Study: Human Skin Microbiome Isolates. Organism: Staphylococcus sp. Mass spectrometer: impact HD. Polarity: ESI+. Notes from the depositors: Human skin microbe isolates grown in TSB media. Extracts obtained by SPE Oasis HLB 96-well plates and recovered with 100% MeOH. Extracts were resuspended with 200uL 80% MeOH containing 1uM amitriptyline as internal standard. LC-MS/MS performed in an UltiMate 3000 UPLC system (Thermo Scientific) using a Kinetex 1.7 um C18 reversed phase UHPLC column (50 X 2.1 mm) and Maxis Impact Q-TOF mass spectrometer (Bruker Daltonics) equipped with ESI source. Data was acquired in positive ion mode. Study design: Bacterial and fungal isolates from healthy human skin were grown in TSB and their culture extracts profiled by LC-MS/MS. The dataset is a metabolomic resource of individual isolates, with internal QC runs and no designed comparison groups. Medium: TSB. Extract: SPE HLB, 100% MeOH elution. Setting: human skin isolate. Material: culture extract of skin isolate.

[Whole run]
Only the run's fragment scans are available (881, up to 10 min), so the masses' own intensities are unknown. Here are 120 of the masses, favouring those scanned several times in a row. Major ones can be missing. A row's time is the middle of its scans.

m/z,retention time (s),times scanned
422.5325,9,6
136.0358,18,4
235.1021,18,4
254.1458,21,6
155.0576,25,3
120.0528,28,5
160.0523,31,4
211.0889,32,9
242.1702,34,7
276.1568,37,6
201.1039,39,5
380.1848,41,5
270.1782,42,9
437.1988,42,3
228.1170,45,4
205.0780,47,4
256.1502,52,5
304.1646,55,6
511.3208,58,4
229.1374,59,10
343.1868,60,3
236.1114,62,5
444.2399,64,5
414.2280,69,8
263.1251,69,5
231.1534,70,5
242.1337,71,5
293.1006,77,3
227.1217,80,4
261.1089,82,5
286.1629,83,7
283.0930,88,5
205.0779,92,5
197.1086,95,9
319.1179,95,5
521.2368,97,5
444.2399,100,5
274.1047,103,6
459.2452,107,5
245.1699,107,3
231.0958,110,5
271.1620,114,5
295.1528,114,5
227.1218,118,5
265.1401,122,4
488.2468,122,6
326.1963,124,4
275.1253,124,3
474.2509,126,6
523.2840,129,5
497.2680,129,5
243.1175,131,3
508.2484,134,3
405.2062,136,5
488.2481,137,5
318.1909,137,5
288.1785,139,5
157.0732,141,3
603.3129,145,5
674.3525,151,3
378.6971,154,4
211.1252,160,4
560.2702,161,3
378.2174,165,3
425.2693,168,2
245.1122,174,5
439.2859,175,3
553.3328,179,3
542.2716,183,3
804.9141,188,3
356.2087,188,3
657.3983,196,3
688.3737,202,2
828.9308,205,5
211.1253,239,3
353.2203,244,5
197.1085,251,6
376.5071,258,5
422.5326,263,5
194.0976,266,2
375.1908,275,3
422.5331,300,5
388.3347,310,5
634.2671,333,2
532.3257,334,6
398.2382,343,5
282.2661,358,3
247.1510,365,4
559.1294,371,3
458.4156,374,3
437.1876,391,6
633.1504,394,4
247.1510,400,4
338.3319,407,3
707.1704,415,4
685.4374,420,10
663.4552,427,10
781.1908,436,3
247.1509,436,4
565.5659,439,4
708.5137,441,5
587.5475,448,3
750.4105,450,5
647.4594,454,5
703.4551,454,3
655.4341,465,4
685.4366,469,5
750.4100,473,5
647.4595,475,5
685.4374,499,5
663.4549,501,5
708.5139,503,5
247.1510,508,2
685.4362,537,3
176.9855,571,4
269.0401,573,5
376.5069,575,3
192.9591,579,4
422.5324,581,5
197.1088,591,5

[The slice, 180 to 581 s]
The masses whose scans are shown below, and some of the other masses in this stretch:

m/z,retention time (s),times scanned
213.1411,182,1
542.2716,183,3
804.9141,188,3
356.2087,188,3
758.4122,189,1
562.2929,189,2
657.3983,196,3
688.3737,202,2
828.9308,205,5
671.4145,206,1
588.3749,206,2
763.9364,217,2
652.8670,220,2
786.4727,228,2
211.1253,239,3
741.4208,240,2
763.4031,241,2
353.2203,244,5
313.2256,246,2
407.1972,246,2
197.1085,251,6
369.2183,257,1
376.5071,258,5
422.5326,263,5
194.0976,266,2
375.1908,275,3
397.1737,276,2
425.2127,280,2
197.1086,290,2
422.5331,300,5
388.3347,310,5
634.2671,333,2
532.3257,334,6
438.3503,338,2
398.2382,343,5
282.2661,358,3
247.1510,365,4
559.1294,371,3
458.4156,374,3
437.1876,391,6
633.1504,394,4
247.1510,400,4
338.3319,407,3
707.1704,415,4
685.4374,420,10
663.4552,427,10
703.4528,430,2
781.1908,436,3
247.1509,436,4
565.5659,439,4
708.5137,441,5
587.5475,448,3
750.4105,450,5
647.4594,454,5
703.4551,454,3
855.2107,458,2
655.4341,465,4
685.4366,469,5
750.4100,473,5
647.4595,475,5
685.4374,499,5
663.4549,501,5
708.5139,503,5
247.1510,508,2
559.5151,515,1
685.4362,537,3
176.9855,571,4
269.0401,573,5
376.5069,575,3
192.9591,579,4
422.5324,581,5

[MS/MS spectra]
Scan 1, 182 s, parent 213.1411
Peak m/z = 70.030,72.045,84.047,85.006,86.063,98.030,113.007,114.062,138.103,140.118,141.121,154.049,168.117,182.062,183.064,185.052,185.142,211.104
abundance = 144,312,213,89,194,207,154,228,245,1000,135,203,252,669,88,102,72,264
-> No formula scored well. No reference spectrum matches.

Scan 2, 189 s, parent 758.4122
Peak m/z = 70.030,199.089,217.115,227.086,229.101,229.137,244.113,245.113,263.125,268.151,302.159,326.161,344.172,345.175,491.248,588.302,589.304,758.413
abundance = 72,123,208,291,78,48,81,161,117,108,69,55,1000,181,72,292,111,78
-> Candidate ion formulas, none certain: C38H62N3NaO9P+ 0.29. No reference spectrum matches.

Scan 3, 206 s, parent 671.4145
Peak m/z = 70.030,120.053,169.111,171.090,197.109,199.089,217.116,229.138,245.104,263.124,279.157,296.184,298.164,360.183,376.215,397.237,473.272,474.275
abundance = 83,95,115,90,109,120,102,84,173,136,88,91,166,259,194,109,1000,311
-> Best ion formula, uncertain: C35H55N6O7+. The call may need more than this one scan.

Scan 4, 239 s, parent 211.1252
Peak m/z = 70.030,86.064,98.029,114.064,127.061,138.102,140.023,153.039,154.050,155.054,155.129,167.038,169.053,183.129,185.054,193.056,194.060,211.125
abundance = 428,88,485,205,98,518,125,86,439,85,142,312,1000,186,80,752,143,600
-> Neutral losses: CO to 183.129. No formula scored well. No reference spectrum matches.

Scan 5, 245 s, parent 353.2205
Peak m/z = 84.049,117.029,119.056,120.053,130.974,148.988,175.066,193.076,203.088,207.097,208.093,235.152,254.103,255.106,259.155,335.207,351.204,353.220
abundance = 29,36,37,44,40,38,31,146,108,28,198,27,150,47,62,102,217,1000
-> No formula scored well. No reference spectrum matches.

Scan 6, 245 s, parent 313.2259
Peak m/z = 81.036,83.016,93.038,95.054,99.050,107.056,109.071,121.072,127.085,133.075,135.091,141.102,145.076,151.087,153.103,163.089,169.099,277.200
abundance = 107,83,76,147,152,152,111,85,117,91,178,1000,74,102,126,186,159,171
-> Small ions: 151.087 C8H11N2O+, 145.076 C9H9N2+, 135.091 C8H11N2+. No formula scored well. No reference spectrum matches.

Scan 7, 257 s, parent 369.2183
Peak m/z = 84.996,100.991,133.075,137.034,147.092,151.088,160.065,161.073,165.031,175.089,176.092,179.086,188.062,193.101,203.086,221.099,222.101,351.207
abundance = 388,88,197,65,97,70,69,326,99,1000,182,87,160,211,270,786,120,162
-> Neutral losses: H2O to 351.207. Small ions: 147.092 C9H11N2+. No formula scored well. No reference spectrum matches.

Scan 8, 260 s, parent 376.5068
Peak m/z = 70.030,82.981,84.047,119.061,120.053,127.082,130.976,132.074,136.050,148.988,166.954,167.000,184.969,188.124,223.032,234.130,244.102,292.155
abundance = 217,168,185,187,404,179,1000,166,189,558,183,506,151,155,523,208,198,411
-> Reads as inorganic or metal-containing ion. A better scan would help confirm this.

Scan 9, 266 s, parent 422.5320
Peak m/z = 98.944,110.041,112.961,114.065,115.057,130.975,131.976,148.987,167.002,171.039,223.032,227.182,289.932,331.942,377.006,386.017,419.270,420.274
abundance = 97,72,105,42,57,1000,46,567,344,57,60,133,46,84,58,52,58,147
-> Reads as inorganic or metal-containing ion.

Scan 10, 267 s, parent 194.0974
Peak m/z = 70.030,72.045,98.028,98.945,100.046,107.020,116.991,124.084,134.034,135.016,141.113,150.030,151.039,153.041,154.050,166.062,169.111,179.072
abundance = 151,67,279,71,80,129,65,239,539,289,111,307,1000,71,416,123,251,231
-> Small ions: 72.045 C3H6NO+. No formula scored well. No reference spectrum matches.

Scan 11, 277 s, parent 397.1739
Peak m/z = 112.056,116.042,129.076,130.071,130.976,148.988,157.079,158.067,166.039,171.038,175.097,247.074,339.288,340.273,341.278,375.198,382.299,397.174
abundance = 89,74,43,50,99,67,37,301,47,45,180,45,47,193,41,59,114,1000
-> Best ion formula, uncertain: C20H26N2NaO5+. A better scan would help confirm this.

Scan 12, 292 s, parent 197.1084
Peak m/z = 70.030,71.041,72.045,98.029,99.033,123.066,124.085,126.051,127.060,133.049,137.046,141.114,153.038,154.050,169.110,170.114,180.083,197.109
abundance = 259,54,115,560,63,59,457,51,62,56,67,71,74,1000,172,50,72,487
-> No formula scored well. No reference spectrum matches.

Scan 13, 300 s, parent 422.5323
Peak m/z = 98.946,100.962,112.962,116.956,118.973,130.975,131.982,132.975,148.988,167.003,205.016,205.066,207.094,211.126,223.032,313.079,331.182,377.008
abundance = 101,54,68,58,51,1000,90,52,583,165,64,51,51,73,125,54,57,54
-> Reads as inorganic or metal-containing ion.

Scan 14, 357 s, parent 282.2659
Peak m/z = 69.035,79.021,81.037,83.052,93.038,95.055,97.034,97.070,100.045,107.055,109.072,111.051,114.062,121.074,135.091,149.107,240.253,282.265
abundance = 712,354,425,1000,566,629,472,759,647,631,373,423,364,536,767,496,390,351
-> No formula scored well. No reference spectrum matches.

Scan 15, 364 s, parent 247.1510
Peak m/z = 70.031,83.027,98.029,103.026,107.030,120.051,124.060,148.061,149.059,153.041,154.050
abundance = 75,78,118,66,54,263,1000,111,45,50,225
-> No formula scored well. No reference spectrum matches.

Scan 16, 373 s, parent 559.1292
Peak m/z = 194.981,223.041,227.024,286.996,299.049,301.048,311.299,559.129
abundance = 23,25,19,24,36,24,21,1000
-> Best ion formula, uncertain: C26H25ClN6NaO3S+. A better scan would help confirm this.
Possible structures for C26H25ClN6O3S [M+Na]+ (probability):
  N#CCCN(C1CCCC1)S(=O)(=O)c1ccc(Nc2ncc3c(n2)-c2ccc(Cl)cc2NC(=O)C3)cc1, p=0.08
  [C-]#[N+]CCN(C1CCCC1)S(=O)(=O)c1ccc(Nc2ncc3c(n2)-c2ccc(Cl)cc2NC(=O)C3)cc1, p=0.03
  other, p=0.89

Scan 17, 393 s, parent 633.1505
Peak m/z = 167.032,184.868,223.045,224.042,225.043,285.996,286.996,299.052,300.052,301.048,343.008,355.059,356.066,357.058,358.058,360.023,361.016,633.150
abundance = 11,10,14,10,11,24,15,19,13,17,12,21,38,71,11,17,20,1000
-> Candidate ion formulas, none certain: C31H31NaO11P+ 0.10. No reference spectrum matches.

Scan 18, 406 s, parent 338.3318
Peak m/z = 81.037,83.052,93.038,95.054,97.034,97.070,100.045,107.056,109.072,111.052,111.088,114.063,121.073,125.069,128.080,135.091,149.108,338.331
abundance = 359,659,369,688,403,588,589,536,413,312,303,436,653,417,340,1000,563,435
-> No formula scored well. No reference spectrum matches.

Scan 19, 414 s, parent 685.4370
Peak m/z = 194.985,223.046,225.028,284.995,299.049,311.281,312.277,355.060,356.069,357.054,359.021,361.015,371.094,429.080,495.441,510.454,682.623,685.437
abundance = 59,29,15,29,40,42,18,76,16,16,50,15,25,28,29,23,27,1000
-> The ion is C42H63NaO4P+. This ion alone may not settle the call.

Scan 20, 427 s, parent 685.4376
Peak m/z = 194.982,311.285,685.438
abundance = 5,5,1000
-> Best ion formula, uncertain: C37H67O7P2+. A better scan would help confirm this.

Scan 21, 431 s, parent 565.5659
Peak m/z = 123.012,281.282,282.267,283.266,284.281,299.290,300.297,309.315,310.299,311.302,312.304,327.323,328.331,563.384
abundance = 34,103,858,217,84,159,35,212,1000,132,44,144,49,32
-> Candidate ion formulas, none certain: C36H73N2O2+ 0.09. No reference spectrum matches.

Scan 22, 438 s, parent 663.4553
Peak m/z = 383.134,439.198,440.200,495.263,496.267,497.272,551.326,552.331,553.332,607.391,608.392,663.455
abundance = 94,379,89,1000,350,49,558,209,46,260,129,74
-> Neutral losses: C4H8 to 607.391. The ion is C42H64O4P+. A better scan would help confirm this.

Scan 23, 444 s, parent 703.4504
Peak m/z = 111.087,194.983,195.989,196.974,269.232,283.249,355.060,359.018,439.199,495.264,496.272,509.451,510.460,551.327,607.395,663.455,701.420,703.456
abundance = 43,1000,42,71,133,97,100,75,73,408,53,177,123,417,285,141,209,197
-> Best ion formula, uncertain: C35H69NaO10P+. This ion alone may not settle the call.

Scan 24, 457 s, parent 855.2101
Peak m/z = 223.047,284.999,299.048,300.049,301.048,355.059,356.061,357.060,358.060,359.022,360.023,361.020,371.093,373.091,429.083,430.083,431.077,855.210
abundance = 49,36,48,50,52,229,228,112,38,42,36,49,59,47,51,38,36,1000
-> Best ion formula, uncertain: C42H40NaO18+. A better scan would help confirm this.

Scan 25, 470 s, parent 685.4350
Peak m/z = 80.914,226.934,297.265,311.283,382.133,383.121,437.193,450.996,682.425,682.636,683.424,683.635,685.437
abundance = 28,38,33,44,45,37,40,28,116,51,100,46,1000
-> Best ion formula, uncertain: C42H63NaO4P+. This ion alone may not settle the call.

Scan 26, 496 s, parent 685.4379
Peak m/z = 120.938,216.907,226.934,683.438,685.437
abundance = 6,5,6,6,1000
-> The ion is C42H63NaO4P+. This ion alone may not settle the call.

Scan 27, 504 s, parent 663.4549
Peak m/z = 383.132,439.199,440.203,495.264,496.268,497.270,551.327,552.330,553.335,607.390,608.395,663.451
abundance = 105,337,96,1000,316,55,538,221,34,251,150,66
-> Losses: C4H8 (butene) to 607.390. C42H63O4P, seen as [M+H]+. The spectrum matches Tris(2,4-di-tert-butylphenyl)phosphate, c1(C(C)(C)C)ccc(OP(=O)(Oc2ccc(C(C)(C)C)cc2C(C)(C)C)Oc2ccc(C(C)(C)C)cc2C(C)(C)C)c(C(C)(C)C)c1 (MSI level 2).

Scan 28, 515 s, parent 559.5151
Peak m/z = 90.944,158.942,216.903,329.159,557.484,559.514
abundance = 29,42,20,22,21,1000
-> Reads as inorganic or metal-containing ion.

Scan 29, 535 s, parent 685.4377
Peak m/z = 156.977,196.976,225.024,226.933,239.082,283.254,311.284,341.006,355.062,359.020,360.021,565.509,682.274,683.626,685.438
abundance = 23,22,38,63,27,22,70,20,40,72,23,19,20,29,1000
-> Best ion formula, uncertain: C42H63NaO4P+. This ion alone may not settle the call.

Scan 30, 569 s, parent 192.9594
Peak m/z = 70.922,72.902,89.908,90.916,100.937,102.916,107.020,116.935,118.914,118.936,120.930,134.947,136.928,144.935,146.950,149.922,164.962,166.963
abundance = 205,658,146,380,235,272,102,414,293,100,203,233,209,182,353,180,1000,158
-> Reads as inorganic or metal-containing ion.

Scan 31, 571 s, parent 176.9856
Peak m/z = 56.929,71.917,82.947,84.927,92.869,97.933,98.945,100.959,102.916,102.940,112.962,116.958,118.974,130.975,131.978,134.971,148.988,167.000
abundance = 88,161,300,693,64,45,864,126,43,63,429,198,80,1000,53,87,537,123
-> Reads as inorganic or metal-containing ion.

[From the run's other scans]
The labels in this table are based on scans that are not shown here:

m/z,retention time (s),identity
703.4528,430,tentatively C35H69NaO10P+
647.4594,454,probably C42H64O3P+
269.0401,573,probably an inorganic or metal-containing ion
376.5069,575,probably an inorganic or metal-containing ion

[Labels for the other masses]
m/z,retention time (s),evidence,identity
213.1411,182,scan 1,unknown
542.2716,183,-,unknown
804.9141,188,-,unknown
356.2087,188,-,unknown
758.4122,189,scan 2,unknown
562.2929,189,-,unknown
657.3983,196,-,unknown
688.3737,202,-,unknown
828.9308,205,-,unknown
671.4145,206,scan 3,tentatively C35H55N6O7+
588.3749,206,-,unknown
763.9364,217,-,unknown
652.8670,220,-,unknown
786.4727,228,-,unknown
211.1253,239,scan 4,unknown
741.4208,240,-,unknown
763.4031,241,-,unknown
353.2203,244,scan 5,unknown
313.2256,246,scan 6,unknown
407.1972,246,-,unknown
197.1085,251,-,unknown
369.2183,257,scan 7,unknown
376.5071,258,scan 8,probably an inorganic or metal-containing ion
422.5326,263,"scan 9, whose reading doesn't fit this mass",unknown
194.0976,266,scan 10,unknown
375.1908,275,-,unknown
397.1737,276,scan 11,tentatively C20H26N2NaO5+
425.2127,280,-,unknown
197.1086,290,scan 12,unknown
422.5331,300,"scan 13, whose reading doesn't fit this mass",unknown
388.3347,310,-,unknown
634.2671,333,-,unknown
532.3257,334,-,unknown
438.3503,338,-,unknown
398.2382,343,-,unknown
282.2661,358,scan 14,unknown
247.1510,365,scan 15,unknown
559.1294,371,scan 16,tentatively C26H25ClN6NaO3S+
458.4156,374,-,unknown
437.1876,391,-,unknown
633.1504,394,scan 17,unknown
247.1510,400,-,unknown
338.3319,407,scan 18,unknown
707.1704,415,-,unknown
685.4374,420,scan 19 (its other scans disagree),probably C42H63NaO4P+
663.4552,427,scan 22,probably C42H64O4P+
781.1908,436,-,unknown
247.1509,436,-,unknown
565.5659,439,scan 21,unknown
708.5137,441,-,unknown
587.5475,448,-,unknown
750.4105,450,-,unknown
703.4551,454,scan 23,tentatively C35H69NaO10P+
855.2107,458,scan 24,tentatively C42H40NaO18+
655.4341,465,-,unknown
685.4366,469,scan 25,tentatively C42H63NaO4P+
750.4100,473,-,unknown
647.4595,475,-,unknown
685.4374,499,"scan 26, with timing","probably [M+Na]+ of the molecule that gives 663.4549 (putatively Tris(2,4-di-tert-butylphenyl)phosphate), usually a lab contaminant"
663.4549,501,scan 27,"putatively Tris(2,4-di-tert-butylphenyl)phosphate, C42H63O4P [M+H]+, usually a lab contaminant"
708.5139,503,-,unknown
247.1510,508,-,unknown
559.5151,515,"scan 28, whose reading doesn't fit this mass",unknown
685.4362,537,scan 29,tentatively C42H63NaO4P+
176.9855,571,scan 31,probably an inorganic or metal-containing ion
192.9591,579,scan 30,probably an inorganic or metal-containing ion
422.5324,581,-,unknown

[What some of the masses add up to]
- At 501 s, 2 masses probably come from one molecule, putatively Tris(2,4-di-tert-butylphenyl)phosphate (C42H63O4P), usually a lab contaminant: 663.4549 [M+H]+ and 685.4374 [M+Na]+.